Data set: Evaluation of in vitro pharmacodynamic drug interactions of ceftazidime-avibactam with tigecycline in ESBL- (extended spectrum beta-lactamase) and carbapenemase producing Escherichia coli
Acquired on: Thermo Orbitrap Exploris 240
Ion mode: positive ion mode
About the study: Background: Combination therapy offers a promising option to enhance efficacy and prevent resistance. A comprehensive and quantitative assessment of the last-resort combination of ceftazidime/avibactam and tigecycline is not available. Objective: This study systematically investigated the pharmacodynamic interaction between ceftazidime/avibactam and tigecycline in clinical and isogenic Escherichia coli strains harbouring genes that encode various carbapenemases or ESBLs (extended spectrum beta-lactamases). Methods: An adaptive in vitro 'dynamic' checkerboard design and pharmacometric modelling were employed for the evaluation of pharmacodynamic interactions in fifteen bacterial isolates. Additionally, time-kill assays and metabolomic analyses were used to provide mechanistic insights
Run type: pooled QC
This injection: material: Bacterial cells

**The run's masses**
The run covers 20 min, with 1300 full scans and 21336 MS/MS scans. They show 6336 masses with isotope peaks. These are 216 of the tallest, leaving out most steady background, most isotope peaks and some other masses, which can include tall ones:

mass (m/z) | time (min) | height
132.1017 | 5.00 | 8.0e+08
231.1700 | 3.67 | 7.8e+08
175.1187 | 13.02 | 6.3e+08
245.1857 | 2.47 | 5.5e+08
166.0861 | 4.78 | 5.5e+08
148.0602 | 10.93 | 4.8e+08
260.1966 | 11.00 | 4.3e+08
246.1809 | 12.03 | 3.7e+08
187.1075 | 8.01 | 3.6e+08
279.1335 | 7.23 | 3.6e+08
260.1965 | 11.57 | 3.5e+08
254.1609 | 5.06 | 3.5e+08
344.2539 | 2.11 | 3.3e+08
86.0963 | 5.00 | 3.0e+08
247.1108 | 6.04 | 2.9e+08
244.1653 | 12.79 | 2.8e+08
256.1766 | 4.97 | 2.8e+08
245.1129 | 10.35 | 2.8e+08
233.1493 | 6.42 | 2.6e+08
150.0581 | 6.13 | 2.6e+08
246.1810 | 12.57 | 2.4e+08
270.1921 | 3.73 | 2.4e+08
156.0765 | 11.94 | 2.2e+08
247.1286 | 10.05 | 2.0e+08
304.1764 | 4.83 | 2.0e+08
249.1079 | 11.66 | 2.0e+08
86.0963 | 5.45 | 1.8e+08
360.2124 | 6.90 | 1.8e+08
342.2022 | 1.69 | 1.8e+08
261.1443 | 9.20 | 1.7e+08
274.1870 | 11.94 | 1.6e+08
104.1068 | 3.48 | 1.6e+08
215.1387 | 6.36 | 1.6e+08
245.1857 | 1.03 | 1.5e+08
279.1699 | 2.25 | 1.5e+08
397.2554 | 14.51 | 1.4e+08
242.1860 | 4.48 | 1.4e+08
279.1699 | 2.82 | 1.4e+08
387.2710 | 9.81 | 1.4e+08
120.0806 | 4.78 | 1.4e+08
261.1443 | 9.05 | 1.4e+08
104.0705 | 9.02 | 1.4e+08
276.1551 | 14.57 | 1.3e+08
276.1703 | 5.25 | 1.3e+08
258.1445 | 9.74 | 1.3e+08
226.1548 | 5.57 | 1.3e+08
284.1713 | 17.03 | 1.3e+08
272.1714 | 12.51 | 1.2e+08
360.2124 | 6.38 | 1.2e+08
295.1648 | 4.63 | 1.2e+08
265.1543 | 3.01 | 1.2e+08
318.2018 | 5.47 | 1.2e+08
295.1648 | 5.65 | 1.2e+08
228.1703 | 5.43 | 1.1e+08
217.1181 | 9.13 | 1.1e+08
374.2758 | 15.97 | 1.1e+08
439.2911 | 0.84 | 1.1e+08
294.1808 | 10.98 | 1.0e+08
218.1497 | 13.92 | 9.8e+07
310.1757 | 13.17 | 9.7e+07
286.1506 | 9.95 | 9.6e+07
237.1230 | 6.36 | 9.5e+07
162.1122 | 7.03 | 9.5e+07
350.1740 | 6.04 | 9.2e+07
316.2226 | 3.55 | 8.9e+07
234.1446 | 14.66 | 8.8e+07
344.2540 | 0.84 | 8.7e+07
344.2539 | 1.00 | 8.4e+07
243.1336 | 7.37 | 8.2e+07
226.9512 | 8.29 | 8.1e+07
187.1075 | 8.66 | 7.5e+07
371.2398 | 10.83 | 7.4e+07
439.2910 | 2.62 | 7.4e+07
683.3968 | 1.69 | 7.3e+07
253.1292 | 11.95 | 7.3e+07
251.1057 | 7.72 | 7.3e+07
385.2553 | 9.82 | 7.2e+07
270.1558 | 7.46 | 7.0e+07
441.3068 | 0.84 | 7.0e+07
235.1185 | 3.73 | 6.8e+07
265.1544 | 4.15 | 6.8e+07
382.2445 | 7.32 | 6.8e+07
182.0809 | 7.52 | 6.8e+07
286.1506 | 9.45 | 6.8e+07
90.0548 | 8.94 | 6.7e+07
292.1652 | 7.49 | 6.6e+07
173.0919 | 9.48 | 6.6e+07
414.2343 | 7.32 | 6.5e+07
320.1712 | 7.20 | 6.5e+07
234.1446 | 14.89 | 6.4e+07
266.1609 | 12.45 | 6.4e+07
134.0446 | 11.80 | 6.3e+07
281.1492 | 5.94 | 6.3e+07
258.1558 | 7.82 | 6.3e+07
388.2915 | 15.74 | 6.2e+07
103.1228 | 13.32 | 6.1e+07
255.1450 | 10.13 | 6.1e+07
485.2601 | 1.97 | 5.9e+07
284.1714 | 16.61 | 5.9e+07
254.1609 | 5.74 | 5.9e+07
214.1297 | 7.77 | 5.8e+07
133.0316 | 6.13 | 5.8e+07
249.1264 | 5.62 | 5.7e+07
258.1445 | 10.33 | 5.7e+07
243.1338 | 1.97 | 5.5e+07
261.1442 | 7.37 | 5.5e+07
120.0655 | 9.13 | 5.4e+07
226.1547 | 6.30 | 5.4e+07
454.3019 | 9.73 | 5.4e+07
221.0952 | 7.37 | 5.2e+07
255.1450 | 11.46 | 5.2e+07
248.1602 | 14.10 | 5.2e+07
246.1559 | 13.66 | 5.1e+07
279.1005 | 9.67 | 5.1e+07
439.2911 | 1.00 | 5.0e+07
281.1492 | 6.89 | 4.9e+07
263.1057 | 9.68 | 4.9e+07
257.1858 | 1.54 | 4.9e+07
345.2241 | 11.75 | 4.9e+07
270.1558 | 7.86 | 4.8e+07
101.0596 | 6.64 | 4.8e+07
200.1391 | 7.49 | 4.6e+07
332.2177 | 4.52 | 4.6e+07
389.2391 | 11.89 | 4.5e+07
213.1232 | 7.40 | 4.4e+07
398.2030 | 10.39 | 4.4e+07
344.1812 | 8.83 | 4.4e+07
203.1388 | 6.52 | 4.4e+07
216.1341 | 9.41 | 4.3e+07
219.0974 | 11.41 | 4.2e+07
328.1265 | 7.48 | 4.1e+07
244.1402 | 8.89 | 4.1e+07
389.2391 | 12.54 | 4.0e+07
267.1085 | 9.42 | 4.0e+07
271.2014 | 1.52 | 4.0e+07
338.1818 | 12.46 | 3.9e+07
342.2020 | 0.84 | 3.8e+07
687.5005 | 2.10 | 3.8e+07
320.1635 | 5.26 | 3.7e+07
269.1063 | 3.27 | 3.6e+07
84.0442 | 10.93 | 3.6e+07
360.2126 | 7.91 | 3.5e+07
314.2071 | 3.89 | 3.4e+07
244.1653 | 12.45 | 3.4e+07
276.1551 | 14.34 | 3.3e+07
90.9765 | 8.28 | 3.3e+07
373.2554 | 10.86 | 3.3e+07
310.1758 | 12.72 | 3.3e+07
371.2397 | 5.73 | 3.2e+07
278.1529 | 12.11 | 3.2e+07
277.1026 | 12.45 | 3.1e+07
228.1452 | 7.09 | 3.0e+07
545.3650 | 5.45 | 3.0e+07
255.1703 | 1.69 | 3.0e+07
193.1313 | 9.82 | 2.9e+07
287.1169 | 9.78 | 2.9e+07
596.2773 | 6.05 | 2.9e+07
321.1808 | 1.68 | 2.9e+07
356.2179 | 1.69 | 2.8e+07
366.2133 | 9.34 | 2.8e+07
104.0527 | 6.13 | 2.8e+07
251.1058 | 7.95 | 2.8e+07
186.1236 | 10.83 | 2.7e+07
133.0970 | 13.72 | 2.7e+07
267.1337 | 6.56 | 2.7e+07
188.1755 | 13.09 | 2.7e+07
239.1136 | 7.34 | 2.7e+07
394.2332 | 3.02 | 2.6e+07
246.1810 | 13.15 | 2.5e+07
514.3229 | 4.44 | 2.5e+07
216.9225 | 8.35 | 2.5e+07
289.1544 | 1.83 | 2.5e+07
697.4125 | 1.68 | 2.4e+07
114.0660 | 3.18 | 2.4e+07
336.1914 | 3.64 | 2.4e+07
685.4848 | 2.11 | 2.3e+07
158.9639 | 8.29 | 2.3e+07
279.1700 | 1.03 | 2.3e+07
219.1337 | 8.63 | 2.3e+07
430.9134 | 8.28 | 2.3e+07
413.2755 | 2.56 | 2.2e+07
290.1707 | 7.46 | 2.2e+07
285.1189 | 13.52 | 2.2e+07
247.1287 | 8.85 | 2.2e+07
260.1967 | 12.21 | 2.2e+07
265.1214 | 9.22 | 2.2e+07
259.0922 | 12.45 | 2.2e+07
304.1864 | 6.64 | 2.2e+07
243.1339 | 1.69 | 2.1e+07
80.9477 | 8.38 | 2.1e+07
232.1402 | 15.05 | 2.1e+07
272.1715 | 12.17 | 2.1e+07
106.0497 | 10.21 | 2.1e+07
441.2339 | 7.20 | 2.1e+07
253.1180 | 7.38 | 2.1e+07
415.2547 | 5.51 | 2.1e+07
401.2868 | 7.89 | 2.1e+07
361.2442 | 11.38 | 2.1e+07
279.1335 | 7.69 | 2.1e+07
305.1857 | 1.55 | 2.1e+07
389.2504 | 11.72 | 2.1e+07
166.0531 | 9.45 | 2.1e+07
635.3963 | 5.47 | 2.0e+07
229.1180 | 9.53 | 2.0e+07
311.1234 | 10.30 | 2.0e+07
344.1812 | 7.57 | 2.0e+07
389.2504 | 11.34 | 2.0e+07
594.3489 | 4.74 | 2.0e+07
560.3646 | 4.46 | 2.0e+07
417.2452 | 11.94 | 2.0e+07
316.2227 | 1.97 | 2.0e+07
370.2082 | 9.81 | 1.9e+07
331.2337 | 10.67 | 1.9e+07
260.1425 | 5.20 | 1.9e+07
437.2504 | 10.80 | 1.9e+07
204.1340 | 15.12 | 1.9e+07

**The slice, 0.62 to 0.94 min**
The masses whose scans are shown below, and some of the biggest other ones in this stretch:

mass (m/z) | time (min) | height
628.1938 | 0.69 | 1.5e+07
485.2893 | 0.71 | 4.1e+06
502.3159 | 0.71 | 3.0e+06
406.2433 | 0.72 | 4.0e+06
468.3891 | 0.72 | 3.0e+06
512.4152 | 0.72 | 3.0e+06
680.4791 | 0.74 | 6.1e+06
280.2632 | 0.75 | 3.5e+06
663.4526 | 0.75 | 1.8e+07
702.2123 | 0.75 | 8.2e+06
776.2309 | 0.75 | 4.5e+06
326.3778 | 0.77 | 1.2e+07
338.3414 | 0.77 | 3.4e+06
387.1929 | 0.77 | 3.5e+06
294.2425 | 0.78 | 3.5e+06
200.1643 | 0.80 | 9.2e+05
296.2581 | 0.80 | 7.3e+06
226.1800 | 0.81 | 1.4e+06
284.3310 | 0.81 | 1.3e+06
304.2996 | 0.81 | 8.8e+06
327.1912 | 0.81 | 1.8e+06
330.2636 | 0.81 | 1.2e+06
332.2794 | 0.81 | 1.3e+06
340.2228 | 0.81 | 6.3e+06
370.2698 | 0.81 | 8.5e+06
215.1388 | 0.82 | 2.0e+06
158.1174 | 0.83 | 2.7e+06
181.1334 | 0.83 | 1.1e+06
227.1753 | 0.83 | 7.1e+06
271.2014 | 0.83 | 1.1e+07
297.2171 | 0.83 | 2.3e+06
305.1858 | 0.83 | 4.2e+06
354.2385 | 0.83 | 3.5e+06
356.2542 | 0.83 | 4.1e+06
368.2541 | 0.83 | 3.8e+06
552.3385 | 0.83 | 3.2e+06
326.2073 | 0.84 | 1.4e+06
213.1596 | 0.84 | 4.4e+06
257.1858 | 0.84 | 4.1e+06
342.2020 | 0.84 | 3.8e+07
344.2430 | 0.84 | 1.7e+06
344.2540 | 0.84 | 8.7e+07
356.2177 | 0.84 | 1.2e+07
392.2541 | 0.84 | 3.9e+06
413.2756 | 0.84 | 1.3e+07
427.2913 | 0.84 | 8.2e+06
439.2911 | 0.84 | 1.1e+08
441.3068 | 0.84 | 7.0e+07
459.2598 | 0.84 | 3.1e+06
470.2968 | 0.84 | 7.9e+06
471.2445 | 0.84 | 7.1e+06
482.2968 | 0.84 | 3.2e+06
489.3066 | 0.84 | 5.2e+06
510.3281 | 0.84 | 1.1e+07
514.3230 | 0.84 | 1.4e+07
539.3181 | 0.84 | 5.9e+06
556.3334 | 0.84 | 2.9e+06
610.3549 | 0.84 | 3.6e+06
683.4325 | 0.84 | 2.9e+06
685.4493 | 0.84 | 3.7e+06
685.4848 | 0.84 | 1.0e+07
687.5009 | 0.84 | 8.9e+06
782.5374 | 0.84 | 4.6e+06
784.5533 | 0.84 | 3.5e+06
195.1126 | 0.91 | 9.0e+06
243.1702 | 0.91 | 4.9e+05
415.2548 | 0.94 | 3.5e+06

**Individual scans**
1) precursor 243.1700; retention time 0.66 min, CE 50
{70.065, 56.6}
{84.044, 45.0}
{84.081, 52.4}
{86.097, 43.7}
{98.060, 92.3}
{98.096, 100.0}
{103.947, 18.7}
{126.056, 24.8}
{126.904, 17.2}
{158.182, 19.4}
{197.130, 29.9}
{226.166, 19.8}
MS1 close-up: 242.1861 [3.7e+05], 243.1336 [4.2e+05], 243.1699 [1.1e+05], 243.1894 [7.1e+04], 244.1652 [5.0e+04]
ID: The ion is C12H23N2O3+.

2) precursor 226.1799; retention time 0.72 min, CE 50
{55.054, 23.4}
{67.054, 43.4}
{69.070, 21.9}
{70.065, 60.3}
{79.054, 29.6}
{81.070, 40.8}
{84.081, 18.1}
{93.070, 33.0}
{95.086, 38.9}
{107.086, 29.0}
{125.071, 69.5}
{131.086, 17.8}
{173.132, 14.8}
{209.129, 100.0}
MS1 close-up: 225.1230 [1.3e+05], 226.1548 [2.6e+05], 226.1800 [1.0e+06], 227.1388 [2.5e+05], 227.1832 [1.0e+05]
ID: Fragment formulas: 95.086 C7H11+, 93.070 C7H9+, 81.070 C6H9+, 79.054 C6H7+, 70.065 C4H8N+, 67.054 C5H7+. Tentative composition C13H24NO2+.

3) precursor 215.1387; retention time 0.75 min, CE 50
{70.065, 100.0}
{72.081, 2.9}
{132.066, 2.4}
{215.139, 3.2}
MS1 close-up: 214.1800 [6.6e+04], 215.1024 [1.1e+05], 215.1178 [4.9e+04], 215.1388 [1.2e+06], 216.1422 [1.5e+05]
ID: [M+H]+ of C10H18N2O3; probably H-Pro-Val-OH, CC(C)C(NC(=O)C1CCCN1)C(=O)O or a near isomer. Likely class: Carboxylic acids and derivatives.

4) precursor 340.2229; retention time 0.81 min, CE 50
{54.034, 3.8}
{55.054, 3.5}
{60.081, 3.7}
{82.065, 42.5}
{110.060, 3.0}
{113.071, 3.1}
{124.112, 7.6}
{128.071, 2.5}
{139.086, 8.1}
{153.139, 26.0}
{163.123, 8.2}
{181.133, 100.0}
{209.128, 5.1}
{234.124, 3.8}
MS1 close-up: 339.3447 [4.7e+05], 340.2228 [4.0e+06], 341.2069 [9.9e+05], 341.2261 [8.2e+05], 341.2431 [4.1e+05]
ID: Fragments: 181.133 C10H17N2O+, 163.123 C10H15N2+, 153.139 C9H17N2+, 139.086 C7H11N2O+, 124.112 C8H14N+, 82.065 C5H8N+. Tentative composition C17H30N3O4+. Likely class: Carboxylic acids and derivatives.

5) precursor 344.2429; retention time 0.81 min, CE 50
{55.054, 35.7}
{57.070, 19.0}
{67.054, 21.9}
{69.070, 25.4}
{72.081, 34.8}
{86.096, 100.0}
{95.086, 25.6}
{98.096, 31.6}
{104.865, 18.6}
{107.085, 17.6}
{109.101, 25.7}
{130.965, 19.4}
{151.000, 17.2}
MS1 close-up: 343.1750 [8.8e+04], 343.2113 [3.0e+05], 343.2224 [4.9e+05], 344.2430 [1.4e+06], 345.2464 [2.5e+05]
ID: C18H34NO5+; most likely C18H33NO5 as [M+H]+. No structure assigned.

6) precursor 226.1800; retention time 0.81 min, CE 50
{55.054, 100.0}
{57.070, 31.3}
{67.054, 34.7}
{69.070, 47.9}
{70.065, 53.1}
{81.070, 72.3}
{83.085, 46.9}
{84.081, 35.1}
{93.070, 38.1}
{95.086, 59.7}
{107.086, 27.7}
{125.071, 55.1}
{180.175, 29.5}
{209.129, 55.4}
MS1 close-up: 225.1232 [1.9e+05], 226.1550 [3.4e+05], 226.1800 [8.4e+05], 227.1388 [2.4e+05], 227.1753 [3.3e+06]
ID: Assigned product ions: 95.086 C7H11+, 81.070 C6H9+, 55.054 C4H7+. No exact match. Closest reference: FA 13:1;O2 ([M+H-H2O]+ 227.1642), shifted by -0.9840 (+HN -O). Ion formula C13H24NO2+. Treat the relationship as a lead only.

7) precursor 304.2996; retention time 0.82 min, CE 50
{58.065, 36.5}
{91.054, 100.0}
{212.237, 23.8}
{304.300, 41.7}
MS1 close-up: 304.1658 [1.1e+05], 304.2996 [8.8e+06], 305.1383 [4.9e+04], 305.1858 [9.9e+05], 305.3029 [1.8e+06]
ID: Benzododecinium, CCCCCCCCCCCC[N+](C)(C)Cc1ccccc1 or a close isomer (C21H38N, [M]+). Likely class: Benzene and substituted derivatives.

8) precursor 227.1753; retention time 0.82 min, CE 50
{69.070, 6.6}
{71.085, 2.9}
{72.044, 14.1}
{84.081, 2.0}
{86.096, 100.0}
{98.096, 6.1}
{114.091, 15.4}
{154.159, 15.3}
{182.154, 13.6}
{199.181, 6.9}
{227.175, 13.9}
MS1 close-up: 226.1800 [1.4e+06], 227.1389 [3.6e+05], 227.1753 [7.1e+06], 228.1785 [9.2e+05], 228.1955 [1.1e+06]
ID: The ion is C12H23N2O2+. Likely class: Carboxylic acids and derivatives.

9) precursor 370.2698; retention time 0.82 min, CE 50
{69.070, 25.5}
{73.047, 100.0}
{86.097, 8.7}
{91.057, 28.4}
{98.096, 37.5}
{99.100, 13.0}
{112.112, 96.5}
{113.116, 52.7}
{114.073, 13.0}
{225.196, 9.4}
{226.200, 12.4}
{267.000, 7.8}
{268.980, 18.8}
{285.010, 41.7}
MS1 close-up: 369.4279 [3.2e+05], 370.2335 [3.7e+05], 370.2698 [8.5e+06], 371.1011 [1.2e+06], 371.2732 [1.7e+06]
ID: The ion is C19H36N3O4+. A better scan would help confirm this. Much of the strong signal is not assigned to this ion.

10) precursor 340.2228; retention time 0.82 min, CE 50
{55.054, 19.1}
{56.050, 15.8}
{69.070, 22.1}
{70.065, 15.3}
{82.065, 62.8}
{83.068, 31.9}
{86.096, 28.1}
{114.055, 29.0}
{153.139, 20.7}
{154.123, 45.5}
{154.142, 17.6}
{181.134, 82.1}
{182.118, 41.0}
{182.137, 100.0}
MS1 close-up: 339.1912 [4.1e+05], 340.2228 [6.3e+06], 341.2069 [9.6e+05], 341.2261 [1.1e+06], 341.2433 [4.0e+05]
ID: C17H30N3O4+; most likely C17H29N3O4 as [M+H]+. No structure assigned. A better scan would help confirm this.

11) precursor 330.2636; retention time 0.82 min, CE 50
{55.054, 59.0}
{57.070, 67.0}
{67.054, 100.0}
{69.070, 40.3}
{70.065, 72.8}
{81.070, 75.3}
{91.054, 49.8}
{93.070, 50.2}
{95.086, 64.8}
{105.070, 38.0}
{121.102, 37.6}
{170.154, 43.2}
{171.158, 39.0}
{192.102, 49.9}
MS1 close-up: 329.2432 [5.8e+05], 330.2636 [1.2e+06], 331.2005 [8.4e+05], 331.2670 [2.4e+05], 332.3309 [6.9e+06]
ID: The ion is C18H36NO4+.

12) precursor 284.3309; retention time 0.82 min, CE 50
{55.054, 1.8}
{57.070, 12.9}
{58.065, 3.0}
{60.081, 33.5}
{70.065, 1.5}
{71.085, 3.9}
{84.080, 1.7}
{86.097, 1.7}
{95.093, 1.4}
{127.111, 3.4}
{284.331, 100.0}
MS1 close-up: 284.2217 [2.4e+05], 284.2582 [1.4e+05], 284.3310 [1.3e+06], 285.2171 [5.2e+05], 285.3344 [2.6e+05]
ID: C19H42N+; most likely C19H42N as [M]+. No structure assigned. Likely class: Organonitrogen compounds.
Ranked candidates for C19H42N [M]+:
cetrimonium, CCCCCCCCCCCCCCCC[N+](C)(C)C, p=0.17
not listed, p=0.83

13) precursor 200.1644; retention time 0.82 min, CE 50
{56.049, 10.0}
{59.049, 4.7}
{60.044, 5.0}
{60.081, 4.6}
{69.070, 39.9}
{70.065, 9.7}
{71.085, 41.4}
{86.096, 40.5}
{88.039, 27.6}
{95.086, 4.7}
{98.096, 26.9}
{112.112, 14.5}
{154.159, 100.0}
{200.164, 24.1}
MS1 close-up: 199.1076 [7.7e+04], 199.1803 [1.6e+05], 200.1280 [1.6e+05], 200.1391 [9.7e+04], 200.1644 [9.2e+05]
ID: Assigned product ions: 154.159 C10H20N+, 112.112 C7H14N+, 98.096 C6H12N+, 86.096 C5H12N+, 69.070 C5H9+, 56.049 C3H6N+. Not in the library, but it fragments like 2-methyl-2-(piperidin-1-yl)propanoic acid (CC(C)(C(=O)O)N1CCCCC1) offset by +28.0313 = +C2H4. Ion C11H22NO2+, neutral C11H21NO2. The scaffold is a hypothesis.

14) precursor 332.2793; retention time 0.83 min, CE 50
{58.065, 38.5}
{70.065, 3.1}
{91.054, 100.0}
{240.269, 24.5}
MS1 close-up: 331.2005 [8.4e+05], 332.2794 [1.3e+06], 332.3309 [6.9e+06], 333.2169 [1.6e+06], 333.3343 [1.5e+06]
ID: Assigned ions: 240.269 C16H34N+, 91.054 C7H7+. The ion is C18H38NO4+. Likely class: Fatty Acyls.

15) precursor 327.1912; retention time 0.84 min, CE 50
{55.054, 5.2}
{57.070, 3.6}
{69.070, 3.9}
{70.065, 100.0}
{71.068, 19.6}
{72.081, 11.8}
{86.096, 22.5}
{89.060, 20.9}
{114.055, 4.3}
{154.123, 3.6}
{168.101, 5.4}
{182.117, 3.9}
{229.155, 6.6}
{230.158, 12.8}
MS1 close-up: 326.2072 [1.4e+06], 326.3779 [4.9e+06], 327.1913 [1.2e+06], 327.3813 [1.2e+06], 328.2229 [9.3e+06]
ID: Fragment formulas: 89.060 C4H9O2+, 86.096 C5H12N+, 70.065 C4H8N+. C16H27N2O5+; most likely C16H26N2O5 as [M+H]+. No structure assigned.

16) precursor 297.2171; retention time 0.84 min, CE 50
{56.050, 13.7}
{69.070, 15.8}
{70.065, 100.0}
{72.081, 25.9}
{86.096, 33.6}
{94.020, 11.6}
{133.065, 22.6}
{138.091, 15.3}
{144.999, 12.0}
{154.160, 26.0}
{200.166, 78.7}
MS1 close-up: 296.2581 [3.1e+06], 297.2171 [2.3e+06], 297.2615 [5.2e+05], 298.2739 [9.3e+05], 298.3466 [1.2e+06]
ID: The ion is C16H29N2O3+. Likely class: Carboxylic acids and derivatives.

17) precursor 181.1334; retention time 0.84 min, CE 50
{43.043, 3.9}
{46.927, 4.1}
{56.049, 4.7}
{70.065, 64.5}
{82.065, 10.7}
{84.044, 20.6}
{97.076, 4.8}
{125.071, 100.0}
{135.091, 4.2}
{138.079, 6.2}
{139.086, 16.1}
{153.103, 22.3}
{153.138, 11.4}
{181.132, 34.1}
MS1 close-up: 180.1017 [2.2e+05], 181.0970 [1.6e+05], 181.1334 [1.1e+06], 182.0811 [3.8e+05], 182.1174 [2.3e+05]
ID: Appears at about the same time as scan 10, which has this ion among its fragments, so it may be a piece broken off in the ion source. From this scan alone: Fragment formulas: 153.103 C8H13N2O+, 125.071 C6H9N2O+, 84.044 C4H6NO+, 70.065 C4H8N+. The ion is C10H17N2O+.

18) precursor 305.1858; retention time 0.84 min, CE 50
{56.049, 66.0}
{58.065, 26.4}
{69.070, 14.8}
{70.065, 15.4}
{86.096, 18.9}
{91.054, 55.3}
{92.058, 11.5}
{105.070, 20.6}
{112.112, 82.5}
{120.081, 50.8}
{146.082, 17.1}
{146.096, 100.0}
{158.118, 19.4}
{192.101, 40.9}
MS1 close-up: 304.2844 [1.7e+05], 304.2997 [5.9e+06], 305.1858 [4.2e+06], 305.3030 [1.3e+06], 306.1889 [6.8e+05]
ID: Tentative composition C17H25N2O3+. Likely class: Carboxylic acids and derivatives.
Ranked candidates:
Ethylaminobenzylmethylcarbonyl group, CCCCC(C(=O)O)N1CCNC(Cc2ccccc2)C1=O as [M+H]+, p=0.22
CC(C)CC(NCCNC(Cc1ccccc1)C(=O)O)C(=O)O as [M+H-H2O]+ (in silico), p=0.04
not listed, p=0.74

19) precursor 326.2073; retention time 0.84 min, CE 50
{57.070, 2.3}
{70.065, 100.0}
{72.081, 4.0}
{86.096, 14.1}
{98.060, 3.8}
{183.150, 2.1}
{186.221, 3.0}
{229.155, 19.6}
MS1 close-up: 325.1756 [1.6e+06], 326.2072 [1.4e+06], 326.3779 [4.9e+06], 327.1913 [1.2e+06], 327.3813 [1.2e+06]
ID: C16H28N3O4+; most likely C16H27N3O4 as [M+H]+. No structure assigned.
Ranked candidates for C16H27N3O4 [M+H]+:
Pro-Ile-Pro, CCC(C)C(NC(=O)C1CCCN1)C(=O)N1CCCC1C(=O)O, p=0.15
Ile-Pro-Pro, CCC(C)C(N)C(=O)N1CCCC1C(=O)N1CCCC1C(=O)O, p=0.08
Pro-Leu-Pro, CC(C)CC(NC(=O)C1CCCN1)C(=O)N1CCCC1C(=O)O, p=0.07
not listed, p=0.70

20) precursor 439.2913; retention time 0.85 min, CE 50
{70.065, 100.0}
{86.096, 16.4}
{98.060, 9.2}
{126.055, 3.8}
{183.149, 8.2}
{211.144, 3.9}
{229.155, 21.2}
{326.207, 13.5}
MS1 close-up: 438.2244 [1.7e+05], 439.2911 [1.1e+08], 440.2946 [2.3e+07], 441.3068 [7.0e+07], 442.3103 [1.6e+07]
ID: C22H39N4O5+; most likely C22H38N4O5 as [M+H]+. No structure assigned. Likely class: Polypeptides.
Ranked candidates for C22H38N4O5 [M+H]+:
CC(C)CC(N)C(=O)N1CCCC1C(=O)N1CCCC1C(=O)NC(CC(C)C)C(=O)O, p=0.04
CCC(C)C(NC(=O)C1CCCN1C(=O)C1CCCN1C(=O)C(N)CC(C)C)C(=O)O (in silico), p=0.04
CCC(C)C(N)C(=O)N1CCCC1C(=O)N1CCCC1C(=O)NC(C(=O)O)C(C)CC (in silico), p=0.03
CCC(C)C(N)C(=O)N1CCCC1C(=O)N1CCCC1C(=O)NC(CC(C)C)C(=O)O (in silico), p=0.03
not listed, p=0.86

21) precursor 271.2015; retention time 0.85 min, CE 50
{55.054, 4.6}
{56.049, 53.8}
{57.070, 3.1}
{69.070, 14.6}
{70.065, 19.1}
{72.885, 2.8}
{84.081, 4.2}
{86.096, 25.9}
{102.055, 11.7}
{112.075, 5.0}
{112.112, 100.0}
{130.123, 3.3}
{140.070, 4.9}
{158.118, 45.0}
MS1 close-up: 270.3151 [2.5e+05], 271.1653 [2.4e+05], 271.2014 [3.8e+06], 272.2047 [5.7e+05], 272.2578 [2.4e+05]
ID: C14H27N2O3+; most likely C14H26N2O3 as [M+H]+. No structure assigned.

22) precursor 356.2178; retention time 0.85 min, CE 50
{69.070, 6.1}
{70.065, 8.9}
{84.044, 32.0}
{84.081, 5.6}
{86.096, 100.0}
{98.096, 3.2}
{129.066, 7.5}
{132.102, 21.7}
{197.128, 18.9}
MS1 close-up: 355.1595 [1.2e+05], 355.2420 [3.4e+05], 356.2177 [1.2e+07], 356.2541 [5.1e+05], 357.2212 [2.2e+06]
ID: The ion is C17H30N3O5+.

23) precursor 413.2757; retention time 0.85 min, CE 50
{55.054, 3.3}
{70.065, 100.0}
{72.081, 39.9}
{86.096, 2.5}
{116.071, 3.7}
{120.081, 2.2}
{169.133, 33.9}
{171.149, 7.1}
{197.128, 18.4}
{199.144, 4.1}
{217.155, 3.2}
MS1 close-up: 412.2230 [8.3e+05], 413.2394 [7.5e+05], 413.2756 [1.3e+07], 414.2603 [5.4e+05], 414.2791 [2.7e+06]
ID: C20H37N4O5+; most likely C20H36N4O5 as [M+H]+. No structure assigned. Likely class: Polypeptides.
Ranked candidates for C20H36N4O5 [M+H]+:
CC(C)C(NC(=O)C(NC(=O)C(NC(=O)C1CCCN1)C(C)C)C(C)C)C(=O)O (in silico), p=0.20
not listed, p=0.80

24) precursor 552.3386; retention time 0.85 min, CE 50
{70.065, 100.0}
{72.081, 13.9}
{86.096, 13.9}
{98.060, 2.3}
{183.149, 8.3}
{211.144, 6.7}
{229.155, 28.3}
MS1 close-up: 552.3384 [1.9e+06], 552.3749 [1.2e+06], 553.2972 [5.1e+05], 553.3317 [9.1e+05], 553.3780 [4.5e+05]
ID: The ion is C27H46N5O7+.

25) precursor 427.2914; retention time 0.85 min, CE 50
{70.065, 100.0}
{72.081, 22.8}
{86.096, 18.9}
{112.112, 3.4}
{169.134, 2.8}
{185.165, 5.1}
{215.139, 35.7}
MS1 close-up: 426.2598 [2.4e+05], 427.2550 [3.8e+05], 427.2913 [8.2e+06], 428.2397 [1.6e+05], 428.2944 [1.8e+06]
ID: C21H39N4O5+; most likely C21H38N4O5 as [M+H]+. No structure assigned. Likely class: Polypeptides.
Ranked candidates for C21H38N4O5 [M+H]+:
CC(C)CC(NC(=O)C(N)C(C)C)C(=O)N1CCCC1C(=O)NC(C(=O)O)C(C)C, p=0.15
CCC(C)C(NC(=O)C(N)C(C)C)C(=O)N1CCCC1C(=O)NC(C(=O)O)C(C)C (in silico), p=0.07
not listed, p=0.78

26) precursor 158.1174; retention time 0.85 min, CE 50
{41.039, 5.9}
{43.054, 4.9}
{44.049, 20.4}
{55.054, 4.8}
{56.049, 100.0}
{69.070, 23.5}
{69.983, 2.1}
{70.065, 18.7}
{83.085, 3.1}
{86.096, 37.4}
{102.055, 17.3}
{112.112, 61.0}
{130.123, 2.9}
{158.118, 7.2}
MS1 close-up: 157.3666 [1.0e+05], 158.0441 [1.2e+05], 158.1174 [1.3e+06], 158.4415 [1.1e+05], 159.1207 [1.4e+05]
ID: Appears at about the same time as scan 21, whose fragments include this mass, so it may be a piece formed before the scan. From this scan alone: The ion is C8H16NO2+. Likely class: Carboxylic acids and derivatives.

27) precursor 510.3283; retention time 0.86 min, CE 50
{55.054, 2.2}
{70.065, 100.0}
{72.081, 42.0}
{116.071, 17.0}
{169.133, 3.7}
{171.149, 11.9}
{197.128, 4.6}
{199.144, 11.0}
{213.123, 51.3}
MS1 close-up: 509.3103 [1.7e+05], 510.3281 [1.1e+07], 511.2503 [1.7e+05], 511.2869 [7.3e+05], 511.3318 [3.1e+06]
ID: The ion is C25H44N5O6+. Likely class: Polypeptides.

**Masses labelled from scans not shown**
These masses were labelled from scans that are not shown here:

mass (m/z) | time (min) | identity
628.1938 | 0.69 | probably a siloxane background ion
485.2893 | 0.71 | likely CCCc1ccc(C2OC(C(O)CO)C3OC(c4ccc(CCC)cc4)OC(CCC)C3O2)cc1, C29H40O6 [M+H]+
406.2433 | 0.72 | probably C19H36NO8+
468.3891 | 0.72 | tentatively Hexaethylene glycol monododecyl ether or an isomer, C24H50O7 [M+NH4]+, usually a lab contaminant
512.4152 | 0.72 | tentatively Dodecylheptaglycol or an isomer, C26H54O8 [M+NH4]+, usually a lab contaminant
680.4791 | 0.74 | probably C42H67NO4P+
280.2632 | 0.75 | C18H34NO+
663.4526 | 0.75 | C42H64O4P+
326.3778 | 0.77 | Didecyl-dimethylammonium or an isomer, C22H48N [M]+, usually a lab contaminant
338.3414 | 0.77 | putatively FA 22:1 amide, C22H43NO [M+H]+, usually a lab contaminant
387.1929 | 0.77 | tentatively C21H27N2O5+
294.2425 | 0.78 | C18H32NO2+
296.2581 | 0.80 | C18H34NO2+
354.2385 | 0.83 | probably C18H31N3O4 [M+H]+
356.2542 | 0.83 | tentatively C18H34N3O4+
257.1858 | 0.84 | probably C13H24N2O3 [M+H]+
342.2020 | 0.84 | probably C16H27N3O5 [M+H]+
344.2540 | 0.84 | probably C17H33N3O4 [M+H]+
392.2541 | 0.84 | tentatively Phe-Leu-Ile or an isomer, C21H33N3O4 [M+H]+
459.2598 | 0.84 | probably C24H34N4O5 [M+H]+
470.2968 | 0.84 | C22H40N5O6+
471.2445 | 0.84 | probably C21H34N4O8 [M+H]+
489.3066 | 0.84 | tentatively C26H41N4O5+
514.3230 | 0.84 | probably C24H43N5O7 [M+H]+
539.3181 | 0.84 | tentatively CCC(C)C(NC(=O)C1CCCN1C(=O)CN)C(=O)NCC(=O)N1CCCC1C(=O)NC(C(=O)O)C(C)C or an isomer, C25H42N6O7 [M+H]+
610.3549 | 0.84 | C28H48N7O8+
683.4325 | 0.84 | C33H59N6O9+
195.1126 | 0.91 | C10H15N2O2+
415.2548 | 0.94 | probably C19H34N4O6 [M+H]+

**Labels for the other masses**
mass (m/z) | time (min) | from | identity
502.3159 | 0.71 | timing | probably [M+NH4]+ of the molecule that gives 485.2893 (C29H40O6)
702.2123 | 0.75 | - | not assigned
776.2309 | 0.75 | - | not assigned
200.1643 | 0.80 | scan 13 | C11H22NO2+
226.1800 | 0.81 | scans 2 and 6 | tentatively C13H24NO2+
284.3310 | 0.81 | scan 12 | probably C19H42N [M]+
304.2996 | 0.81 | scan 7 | Benzododecinium or an isomer, C21H38N [M]+, usually a lab contaminant
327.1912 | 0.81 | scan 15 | probably C16H26N2O5 [M+H]+
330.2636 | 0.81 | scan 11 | C18H36NO4+
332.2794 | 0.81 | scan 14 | C18H38NO4+
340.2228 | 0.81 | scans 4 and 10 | probably C17H29N3O4 [M+H]+
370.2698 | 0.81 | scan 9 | probably C19H36N3O4+ (the spectrum may be mixed)
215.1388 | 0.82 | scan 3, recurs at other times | likely H-Pro-Val-OH or an isomer, C10H18N2O3 [M+H]+ (perhaps background, or a peak's tail)
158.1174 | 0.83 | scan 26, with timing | C8H16NO2+, probably an in-source fragment of the molecule that gives 271.2014 (C14H26N2O3)
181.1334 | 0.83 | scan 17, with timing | C10H17N2O+, probably an in-source fragment of the molecule that gives 340.2228 (C17H29N3O4)
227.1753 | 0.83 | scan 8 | C12H23N2O2+
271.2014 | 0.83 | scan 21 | probably C14H26N2O3 [M+H]+
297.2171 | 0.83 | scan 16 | C16H29N2O3+
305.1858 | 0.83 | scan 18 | tentatively C17H25N2O3+
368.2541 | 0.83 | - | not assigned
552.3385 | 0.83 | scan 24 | C27H46N5O7+
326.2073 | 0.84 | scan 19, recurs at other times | probably C16H27N3O4 [M+H]+ (perhaps background, or a peak's tail)
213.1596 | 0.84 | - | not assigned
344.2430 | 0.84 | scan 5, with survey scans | probably an isotope peak of 342.2383, and not the ion that its scan alone suggests
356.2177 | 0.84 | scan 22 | C17H30N3O5+
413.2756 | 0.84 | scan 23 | probably C20H36N4O5 [M+H]+
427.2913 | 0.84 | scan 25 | probably C21H38N4O5 [M+H]+
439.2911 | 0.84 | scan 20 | probably C22H38N4O5 [M+H]+
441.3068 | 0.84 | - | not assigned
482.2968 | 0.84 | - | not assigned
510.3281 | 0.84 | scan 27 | C25H44N5O6+
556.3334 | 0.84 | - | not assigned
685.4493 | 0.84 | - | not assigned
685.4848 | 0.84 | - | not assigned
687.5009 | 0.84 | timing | probably [2M+H]+ of the molecule that gives 344.2540 (C17H33N3O4)
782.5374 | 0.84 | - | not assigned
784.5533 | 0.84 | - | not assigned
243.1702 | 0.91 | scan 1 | C12H23N2O3+

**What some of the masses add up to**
- At 0.71 min, 2 masses probably come from one molecule, likely CCCc1ccc(C2OC(C(O)CO)C3OC(c4ccc(CCC)cc4)OC(CCC)C3O2)cc1 (C29H40O6): 485.2893 [M+H]+ and 502.3159 [M+NH4]+.
- At 0.81 min, 2 masses probably come from one molecule, C17H29N3O4: 340.2228 [M+H]+ and 181.1334 fragment.
- At 0.83 min, 2 masses probably come from one molecule, C14H26N2O3: 271.2014 [M+H]+ and 158.1174 fragment.
- At 0.84 min, 2 masses probably come from one molecule, C17H33N3O4: 344.2540 [M+H]+ and 687.5009 [2M+H]+.